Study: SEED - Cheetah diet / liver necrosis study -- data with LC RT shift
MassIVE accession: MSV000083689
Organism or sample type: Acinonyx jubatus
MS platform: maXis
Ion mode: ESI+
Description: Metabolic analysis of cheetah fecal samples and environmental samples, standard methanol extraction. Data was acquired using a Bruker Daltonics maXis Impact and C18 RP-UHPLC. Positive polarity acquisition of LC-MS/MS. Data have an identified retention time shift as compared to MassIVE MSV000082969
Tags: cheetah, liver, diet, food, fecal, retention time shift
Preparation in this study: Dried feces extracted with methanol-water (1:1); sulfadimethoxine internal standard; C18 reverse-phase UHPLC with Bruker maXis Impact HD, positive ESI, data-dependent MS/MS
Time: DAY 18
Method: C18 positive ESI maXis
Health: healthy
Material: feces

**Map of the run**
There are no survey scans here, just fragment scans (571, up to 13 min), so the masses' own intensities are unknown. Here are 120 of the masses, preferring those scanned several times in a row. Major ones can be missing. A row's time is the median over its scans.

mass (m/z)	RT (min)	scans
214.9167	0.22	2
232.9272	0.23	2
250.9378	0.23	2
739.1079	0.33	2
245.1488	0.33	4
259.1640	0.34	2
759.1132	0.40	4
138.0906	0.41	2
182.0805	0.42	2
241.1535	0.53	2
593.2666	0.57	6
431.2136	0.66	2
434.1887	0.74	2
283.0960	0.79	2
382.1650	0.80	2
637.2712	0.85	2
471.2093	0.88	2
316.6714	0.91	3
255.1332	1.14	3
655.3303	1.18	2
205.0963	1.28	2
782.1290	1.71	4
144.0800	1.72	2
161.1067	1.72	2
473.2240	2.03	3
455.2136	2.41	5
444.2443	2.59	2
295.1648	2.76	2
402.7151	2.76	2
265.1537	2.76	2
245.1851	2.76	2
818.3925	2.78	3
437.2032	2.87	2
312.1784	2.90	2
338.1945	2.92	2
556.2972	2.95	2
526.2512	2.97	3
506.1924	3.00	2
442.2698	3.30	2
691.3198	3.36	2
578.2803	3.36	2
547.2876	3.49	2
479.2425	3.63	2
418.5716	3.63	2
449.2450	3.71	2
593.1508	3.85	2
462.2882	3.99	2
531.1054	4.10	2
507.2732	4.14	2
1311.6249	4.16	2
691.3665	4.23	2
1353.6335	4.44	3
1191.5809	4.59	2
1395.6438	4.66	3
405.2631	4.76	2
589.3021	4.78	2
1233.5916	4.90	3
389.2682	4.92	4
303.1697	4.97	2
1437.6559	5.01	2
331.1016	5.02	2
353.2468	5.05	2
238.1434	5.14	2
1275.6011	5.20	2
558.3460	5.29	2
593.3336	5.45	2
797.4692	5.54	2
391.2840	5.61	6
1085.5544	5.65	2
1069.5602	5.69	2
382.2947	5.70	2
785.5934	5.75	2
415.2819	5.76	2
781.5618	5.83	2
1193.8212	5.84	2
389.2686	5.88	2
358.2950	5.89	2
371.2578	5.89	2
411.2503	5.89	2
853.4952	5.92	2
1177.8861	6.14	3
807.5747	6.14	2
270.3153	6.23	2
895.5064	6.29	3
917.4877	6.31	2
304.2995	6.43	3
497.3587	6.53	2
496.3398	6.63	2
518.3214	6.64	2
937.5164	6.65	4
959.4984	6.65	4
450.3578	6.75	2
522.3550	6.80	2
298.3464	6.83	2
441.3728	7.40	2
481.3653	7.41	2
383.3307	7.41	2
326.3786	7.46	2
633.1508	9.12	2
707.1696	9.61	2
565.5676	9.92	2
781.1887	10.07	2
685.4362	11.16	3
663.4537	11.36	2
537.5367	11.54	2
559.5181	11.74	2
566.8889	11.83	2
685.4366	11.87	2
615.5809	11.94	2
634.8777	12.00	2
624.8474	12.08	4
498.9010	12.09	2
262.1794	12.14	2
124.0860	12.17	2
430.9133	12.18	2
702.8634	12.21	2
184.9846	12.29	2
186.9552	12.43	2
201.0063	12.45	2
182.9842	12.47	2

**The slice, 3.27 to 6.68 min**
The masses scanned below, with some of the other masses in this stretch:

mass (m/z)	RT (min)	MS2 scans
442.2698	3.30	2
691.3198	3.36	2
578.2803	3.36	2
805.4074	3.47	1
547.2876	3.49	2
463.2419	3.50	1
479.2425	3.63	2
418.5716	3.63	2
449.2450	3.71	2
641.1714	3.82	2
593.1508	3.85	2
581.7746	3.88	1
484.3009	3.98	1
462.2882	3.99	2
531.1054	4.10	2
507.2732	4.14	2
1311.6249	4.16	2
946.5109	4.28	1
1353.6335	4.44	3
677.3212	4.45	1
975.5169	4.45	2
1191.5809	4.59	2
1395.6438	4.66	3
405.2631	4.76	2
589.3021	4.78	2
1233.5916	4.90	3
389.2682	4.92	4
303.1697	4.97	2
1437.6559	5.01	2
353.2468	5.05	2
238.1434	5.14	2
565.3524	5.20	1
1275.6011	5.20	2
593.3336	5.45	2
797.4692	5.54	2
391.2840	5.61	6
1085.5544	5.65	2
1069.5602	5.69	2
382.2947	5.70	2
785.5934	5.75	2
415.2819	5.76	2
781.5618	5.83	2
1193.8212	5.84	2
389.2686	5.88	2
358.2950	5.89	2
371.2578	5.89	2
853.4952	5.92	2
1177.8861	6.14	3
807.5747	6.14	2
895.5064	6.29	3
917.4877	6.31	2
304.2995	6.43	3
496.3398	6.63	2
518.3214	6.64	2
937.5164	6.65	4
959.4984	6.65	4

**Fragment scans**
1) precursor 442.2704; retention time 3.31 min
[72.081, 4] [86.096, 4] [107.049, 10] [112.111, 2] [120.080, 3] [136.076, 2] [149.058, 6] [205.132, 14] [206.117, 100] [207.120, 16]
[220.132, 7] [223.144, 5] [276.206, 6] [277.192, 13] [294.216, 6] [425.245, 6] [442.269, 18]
C25H36N3O4+; most likely C25H35N3O4 as [M+H]+. No structure assigned. Class: Phenols.
Chance of each structure for C25H35N3O4 [M+H]+: 11% NCCCCN(CCCNC(=O)CCc1ccc(O)cc1)C(=O)CCc1ccc(O)cc1 (in silico); 5% O=C(CCc1ccc(O)cc1)NCCCCNCCCNC(=O)CCc1ccc(O)cc1 (in silico); 84% not listed
Peak assignments: m/z 442.269 precursor; m/z 294.216 C16H28N3O2+ loss of C9H8O2; m/z 276.206 C16H26N3O+ loss of C9H10O3; m/z 223.144 C12H19N2O2+; m/z 220.132 C13H18NO2+; m/z 206.117 C12H16NO2+; m/z 205.132 C12H17N2O+; m/z 107.049 C7H7O+; m/z 86.096 C5H12N+

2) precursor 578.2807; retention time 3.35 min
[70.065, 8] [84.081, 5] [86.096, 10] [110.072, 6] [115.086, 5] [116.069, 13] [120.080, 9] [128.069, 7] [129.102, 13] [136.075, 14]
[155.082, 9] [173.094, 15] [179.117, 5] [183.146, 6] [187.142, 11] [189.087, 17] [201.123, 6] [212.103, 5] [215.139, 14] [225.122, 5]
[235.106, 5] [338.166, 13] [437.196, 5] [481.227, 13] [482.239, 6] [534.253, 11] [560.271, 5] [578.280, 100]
C27H40N5O9+; most likely C27H39N5O9 as [M+H]+. No structure assigned. This scan alone may not settle the call.
Chance of each structure for C27H39N5O9 [M+H]+: 9% CC(C)CC(NC(=O)C(Cc1ccccc1)NC(=O)C(N)CC(=O)O)C(=O)N1CCCC1C(=O)NC(CO)C(=O)O (in silico); 6% CCC(C)C(NC(=O)C(Cc1ccccc1)NC(=O)C(N)CC(=O)O)C(=O)N1CCCC1C(=O)NC(CO)C(=O)O (in silico); 85% not listed
Peak assignments: m/z 578.280 precursor; m/z 560.271 C27H38N5O8+ loss of H2O; m/z 534.253 C25H36N5O8+ loss of C2H4O; m/z 482.239 C25H32N5O5+; m/z 481.227 C22H33N4O8+ loss of C5H7NO; m/z 338.166 C11H24N5O7+; m/z 235.106 C12H15N2O3+; m/z 225.122 C11H17N2O3+; m/z 215.139 C10H19N2O3+; m/z 212.103 C9H14N3O3+; m/z 201.123 C9H17N2O3+; m/z 189.087 C7H13N2O4+; m/z 179.117 C10H15N2O+; m/z 173.094 C10H11N3+•; m/z 136.075 C8H10NO+; m/z 129.102 C6H13N2O+; m/z 128.069 C6H10NO2+; m/z 120.080 C8H10N+; m/z 115.086 C5H11N2O+; m/z 86.096 C5H12N+; m/z 84.081 C5H10N+; m/z 70.065 C4H8N+

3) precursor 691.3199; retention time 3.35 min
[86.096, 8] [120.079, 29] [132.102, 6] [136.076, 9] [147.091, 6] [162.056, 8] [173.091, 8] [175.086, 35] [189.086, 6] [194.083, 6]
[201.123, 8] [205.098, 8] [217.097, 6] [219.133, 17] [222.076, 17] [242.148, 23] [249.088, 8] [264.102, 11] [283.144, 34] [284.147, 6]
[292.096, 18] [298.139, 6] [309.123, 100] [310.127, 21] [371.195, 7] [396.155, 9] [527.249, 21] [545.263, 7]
Tentative composition C33H47N4O12+. This scan alone may not settle the call.
Peak assignments: m/z 545.263 C32H37N2O6+; m/z 371.195 C21H27N2O4+; m/z 309.123 C18H17N2O3+; m/z 283.144 C17H19N2O2+; m/z 242.148 C11H20N3O3+; m/z 222.076 C14H10N2O+•; m/z 219.133 C9H19N2O4+; m/z 217.097 C12H13N2O2+; m/z 201.123 C9H17N2O3+; m/z 189.086 C7H13N2O4+; m/z 175.086 C10H11N2O+; m/z 173.091 C7H13N2O3+; m/z 147.091 C9H11N2+; m/z 132.102 C6H14NO2+; m/z 120.079 C8H10N+; m/z 86.096 C5H12N+

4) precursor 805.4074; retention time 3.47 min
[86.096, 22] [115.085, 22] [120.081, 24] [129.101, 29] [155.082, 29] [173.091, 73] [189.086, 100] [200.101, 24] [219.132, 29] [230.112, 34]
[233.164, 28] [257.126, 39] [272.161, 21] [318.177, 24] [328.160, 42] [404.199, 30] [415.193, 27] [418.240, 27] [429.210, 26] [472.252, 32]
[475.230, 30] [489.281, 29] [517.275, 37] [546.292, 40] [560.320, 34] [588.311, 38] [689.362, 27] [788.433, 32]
Low-mass fragments fit 173.091 C7H13N2O3+, 115.085 C5H11N2O+, 86.096 C5H12N+. Possible markers: 86.096 (leucine or isoleucine immonium).

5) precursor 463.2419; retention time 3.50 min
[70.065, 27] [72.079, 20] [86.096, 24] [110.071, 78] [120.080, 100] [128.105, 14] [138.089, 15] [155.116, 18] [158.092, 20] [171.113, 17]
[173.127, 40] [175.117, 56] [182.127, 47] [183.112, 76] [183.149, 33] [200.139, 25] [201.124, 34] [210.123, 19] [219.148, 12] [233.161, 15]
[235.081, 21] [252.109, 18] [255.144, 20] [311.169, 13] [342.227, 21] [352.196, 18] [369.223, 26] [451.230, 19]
Low-mass fragments fit 120.080 C8H10N+, 86.096 C5H12N+, 72.079 C4H10N+, 70.065 C4H8N+. Possible markers: 120.080 (phenylalanine immonium), 86.096 (leucine or isoleucine immonium), 70.065 (proline immonium).

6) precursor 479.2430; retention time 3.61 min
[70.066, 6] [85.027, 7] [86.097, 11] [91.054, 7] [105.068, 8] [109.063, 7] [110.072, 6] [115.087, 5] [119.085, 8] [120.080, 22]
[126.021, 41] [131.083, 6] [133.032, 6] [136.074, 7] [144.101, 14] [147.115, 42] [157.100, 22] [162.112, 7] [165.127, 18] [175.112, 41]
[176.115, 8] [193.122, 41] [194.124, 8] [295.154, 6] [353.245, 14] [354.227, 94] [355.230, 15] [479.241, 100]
Low-mass fragments fit 165.127 C11H17O+, 162.112 C7H16NO3+, 157.100 C12H13+, 144.101 C7H14NO2+, 120.080 C8H10N+, 119.085 C9H11+, 115.087 C5H11N2O+, 91.054 C7H7+, 86.097 C5H12N+, 85.027 C4H5O2+, 70.066 C4H8N+. Possible markers: 120.080 (phenylalanine immonium).

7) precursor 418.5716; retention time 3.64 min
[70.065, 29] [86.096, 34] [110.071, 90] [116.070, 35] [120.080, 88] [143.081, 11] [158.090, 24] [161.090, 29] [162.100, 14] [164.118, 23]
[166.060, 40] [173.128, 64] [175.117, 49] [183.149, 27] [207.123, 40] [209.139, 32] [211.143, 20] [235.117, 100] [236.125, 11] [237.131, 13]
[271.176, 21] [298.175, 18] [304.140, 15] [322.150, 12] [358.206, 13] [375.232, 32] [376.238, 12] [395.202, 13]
Low-mass fragments fit 120.080 C8H10N+, 116.070 C5H10NO2+, 86.096 C5H12N+, 70.065 C4H8N+. Possible markers: 120.080 (phenylalanine immonium), 86.096 (leucine or isoleucine immonium), 70.065 (proline immonium).

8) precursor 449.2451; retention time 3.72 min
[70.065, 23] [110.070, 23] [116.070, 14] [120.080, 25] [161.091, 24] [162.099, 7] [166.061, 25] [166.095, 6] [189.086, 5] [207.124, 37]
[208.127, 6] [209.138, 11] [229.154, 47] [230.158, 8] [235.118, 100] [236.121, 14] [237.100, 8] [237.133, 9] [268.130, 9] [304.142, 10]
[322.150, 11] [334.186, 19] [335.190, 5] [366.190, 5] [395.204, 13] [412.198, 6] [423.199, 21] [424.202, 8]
Probably not a sample metabolite as such: magnesium adduct ion, MgC17H37N4O8+.

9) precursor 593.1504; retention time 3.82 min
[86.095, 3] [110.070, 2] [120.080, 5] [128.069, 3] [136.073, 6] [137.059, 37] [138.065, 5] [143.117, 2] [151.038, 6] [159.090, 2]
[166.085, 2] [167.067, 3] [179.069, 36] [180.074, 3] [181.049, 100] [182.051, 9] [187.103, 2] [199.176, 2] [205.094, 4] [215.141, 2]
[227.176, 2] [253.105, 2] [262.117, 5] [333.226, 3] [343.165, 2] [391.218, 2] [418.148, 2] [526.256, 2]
Tentative composition C27H29O15+.
Peak assignments: m/z 181.049 C9H9O4+; m/z 179.069 C10H11O3+; m/z 151.038 C8H7O3+; m/z 137.059 C8H9O2+

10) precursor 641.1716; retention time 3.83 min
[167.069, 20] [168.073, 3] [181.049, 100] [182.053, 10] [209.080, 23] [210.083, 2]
Tentative composition C28H33O17+.
Peak assignments: m/z 209.080 C11H13O4+; m/z 181.049 C9H9O4+; m/z 167.069 C9H11O3+

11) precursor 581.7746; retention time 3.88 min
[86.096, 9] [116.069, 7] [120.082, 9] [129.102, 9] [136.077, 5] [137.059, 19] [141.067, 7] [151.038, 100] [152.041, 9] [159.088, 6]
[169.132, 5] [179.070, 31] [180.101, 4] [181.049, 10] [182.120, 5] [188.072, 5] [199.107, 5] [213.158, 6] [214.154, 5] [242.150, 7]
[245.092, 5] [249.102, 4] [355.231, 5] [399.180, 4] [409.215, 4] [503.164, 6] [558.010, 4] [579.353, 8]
Low-mass fragments fit 116.069 C5H10NO2+, 86.096 C5H12N+.

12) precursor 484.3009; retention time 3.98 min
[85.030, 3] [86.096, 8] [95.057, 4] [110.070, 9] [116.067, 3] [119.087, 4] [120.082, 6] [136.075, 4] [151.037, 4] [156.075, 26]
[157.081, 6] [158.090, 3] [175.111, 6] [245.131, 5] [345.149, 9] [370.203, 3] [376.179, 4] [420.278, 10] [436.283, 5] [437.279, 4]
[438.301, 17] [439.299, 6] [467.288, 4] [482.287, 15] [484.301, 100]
Low-mass fragments fit 156.075 C6H10N3O2+, 110.070 C5H8N3+, 86.096 C5H12N+. Possible markers: 110.070 (histidine immonium), 86.096 (leucine or isoleucine immonium).

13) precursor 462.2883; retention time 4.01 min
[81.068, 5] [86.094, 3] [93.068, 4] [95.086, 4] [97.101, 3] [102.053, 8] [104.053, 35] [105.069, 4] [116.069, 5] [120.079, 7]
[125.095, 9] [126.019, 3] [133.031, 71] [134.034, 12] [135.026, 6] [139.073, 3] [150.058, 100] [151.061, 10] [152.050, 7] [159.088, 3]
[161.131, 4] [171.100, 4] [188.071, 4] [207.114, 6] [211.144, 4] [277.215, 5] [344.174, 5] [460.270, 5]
Tentative composition C23H44NO6S+.
Peak assignments: m/z 277.215 C18H29O2+; m/z 150.058 C5H12NO2S+; m/z 135.026 C8H7S+; m/z 133.031 C5H9O2S+; m/z 125.095 C8H13O+; m/z 116.069 C5H10NO2+; m/z 105.069 C8H9+; m/z 104.053 C4H10NS+

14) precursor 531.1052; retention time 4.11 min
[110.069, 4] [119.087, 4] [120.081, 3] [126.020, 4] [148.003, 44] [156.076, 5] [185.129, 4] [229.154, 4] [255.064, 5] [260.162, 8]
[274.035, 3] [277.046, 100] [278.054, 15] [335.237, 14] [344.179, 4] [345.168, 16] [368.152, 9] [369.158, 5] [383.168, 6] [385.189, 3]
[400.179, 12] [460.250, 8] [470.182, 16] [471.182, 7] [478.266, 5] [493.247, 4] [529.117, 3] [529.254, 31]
The ion is C30H20NaO8+. This scan alone may not settle the call. Some main peaks are unassigned, so the spectrum may be mixed.

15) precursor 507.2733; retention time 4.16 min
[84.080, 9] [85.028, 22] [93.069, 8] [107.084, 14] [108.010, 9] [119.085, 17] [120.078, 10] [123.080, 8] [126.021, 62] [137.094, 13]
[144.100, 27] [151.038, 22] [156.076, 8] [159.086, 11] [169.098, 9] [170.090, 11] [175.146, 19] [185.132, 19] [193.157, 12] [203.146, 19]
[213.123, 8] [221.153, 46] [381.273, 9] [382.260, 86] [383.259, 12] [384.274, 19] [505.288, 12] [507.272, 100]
Tentative composition C23H43N2O8S+.
Chance of each structure for C23H42N2O8S [M+H]+: 19% C[N+](C)(C)CC(CC(=O)[O-])OC(=O)CCCCCCCC=CCCCC(=O)NCCS(=O)(=O)O (in silico); 81% not listed
Peak assignments: m/z 507.272 precursor; m/z 384.274 C21H38NO5+ loss of C2H5NO3S; m/z 383.259 C22H39O3S+ loss of CH4N2O5; m/z 382.260 C18H40NO5S+ loss of C5H3NO3; m/z 381.273 C21H37N2O4+ loss of C2H6O4S; m/z 221.153 C14H21O2+; m/z 213.123 C10H17N2O3+; m/z 203.146 C11H23OS+; m/z 193.157 C13H21O+; m/z 185.132 C14H17+; m/z 175.146 C13H19+; m/z 151.038 C8H7O3+; m/z 126.021 C2H8NO3S+; m/z 123.080 C8H11O+; m/z 119.085 C9H11+; m/z 108.010 C2H6NO2S+; m/z 107.084 C8H11+; m/z 93.069 C7H9+; m/z 85.028 C4H5O2+; m/z 84.080 C5H10N+

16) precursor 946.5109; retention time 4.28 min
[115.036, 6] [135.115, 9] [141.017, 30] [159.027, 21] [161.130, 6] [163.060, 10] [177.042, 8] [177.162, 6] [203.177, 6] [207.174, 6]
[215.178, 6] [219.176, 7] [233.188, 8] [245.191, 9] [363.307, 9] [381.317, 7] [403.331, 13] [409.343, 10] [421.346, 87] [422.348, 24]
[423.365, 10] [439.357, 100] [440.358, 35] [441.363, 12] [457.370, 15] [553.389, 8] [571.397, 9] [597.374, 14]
Low-mass fragments fit 135.115 C10H15+.

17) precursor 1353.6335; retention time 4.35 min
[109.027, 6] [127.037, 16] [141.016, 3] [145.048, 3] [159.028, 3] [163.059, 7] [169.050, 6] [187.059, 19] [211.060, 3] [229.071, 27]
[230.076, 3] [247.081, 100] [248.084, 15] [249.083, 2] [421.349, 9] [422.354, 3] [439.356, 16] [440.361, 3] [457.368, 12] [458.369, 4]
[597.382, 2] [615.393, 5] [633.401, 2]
Tentative composition C63H101O31+.
Peak assignments: m/z 457.368 C30H49O3+; m/z 439.356 C30H47O2+; m/z 421.349 C23H49O6+; m/z 247.081 C10H15O7+; m/z 229.071 C10H13O6+; m/z 187.059 C8H11O5+; m/z 163.059 C6H11O5+; m/z 127.037 C6H7O3+; m/z 109.027 C6H5O2+

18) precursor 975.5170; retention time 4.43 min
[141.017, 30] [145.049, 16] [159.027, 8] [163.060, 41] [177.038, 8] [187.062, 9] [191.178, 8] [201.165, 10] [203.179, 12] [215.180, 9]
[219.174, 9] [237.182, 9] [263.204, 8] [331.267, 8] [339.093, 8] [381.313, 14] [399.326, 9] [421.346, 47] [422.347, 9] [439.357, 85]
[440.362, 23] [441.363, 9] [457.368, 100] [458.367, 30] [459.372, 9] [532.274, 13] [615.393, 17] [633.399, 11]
C48H79O20+; most likely C48H78O20 as [M+H]+. No structure assigned.
Peak assignments: m/z 615.393 C29H59O13+; m/z 439.357 C30H47O2+; m/z 421.346 C30H45O+; m/z 381.313 C27H41O+; m/z 219.174 C15H23O+; m/z 203.179 C15H23+; m/z 191.178 C14H23+; m/z 177.038 C6H9O6+; m/z 163.060 C6H11O5+; m/z 145.049 C6H9O4+; m/z 141.017 C6H5O4+

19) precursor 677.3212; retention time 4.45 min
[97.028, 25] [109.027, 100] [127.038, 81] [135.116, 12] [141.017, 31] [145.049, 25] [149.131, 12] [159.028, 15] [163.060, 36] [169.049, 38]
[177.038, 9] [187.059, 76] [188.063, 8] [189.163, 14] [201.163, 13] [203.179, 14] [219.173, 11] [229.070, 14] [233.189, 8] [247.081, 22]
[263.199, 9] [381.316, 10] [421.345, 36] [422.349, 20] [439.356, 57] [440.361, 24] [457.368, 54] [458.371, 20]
Low-mass fragments fit 149.131 C11H17+, 135.116 C10H15+.

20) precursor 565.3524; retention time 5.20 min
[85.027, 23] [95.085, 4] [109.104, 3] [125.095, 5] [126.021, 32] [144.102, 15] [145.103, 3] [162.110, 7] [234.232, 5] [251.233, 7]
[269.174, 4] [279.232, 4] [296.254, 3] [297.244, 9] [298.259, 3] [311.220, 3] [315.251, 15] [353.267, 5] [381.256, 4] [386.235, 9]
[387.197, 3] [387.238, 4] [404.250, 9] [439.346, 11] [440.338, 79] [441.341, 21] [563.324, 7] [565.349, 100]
C27H53N2O8S+; most likely C27H52N2O8S as [M+H]+. No structure assigned. Class: Fatty Acyls.
Chance of each structure for C27H52N2O8S [M+H]+: 22% C[N+](C)(C)CC(CC(=O)[O-])OC(=O)CCCCCCCCCCCCCCCCC(=O)NCCS(=O)(=O)O (in silico); 78% not listed
Peak assignments: m/z 565.349 precursor; m/z 387.197 C19H31O8+; m/z 386.235 C20H36NO4S+ loss of C7H17NO4; m/z 381.256 C17H37N2O7+ loss of C10H16OS; m/z 353.267 C21H37O4+; m/z 315.251 C18H35O4+; m/z 297.244 C21H31N+•; m/z 279.232 C18H31O2+; m/z 269.174 C15H25O4+; m/z 144.102 C7H14NO2+; m/z 126.021 C2H8NO3S+; m/z 125.095 C8H13O+; m/z 95.085 C7H11+; m/z 85.027 C4H5O2+

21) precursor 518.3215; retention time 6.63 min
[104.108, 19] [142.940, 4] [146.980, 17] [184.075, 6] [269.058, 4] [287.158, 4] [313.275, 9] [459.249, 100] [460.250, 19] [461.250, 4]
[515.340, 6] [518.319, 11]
The ion is C24H50NNaO7P+. Another ion of the same compound would help confirm this.

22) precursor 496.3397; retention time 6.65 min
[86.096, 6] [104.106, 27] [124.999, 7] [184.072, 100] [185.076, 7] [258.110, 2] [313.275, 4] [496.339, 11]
lysophosphatidylcholine; LPC 16:0; C24H50NO7P; [M+H]+. The spectrum gives chain length, not branching or attachment site.
Peak assignments: m/z 496.339 precursor; m/z 184.072 C5H15NO4P+; m/z 124.999 C2H6O4P+; m/z 104.106 C5H14NO+; m/z 86.096 C5H12N+

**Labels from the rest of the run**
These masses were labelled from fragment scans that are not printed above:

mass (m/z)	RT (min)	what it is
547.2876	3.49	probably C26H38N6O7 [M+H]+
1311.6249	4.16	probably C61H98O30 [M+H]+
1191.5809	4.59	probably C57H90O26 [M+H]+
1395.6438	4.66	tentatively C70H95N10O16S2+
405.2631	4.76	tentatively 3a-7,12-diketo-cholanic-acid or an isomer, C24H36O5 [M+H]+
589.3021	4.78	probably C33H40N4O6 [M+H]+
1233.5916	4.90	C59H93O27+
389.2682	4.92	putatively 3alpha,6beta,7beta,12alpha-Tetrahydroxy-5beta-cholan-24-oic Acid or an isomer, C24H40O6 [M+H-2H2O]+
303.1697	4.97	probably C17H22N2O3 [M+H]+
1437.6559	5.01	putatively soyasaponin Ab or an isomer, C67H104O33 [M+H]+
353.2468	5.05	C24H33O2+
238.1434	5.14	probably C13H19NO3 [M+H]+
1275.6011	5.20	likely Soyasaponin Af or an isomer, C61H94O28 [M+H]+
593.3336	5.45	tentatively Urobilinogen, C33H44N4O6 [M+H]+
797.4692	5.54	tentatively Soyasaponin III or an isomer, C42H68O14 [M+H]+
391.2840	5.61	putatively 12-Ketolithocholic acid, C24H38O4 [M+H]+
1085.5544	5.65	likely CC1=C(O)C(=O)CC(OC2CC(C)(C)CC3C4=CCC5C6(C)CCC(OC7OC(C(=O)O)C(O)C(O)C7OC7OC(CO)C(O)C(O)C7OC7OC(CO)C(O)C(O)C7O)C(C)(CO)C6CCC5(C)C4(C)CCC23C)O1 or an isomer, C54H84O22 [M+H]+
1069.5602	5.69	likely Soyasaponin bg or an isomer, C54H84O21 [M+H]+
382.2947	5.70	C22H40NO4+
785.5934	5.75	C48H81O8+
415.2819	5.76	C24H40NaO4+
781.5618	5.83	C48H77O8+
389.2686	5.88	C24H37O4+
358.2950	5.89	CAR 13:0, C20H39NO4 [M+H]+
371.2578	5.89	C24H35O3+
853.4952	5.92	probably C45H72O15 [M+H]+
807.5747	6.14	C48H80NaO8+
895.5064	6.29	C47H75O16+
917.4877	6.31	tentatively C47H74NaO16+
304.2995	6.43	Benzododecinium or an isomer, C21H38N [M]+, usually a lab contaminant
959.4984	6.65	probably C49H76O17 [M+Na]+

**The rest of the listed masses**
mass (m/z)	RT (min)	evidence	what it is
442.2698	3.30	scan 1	probably C25H35N3O4 [M+H]+
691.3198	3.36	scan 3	tentatively C33H47N4O12+
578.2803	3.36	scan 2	probably C27H39N5O9 [M+H]+
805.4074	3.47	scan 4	unassigned
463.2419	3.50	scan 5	unassigned
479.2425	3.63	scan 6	unassigned
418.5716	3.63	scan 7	unassigned
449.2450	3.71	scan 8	probably a magnesium adduct ion
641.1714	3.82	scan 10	tentatively C28H33O17+
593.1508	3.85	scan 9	tentatively C27H29O15+
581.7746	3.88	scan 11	unassigned
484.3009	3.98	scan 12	unassigned
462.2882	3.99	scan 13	tentatively C23H44NO6S+
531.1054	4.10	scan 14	probably C30H20NaO8+ (the spectrum may be mixed)
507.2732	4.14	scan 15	tentatively C23H43N2O8S+
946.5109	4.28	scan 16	unassigned
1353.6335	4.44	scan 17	tentatively C63H101O31+
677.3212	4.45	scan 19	unassigned
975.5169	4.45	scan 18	probably C48H78O20 [M+H]+
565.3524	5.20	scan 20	probably C27H52N2O8S [M+H]+
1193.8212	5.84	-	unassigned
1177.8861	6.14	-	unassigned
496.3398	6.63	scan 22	LPC 16:0, C24H50NO7P [M+H]+
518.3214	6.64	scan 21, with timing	probably [M+Na]+ of the molecule that gives 496.3398 (LPC 16:0)
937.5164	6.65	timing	probably [M+H]+ of the molecule that gives 959.4984 (C49H76O17)

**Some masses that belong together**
- At 6.63 min, 2 masses probably come from one molecule, LPC 16:0 (C24H50NO7P): 496.3398 [M+H]+ and 518.3214 [M+Na]+.
- At 6.65 min, 2 masses probably come from one molecule, C49H76O17: 959.4984 [M+Na]+ and 937.5164 [M+H]+.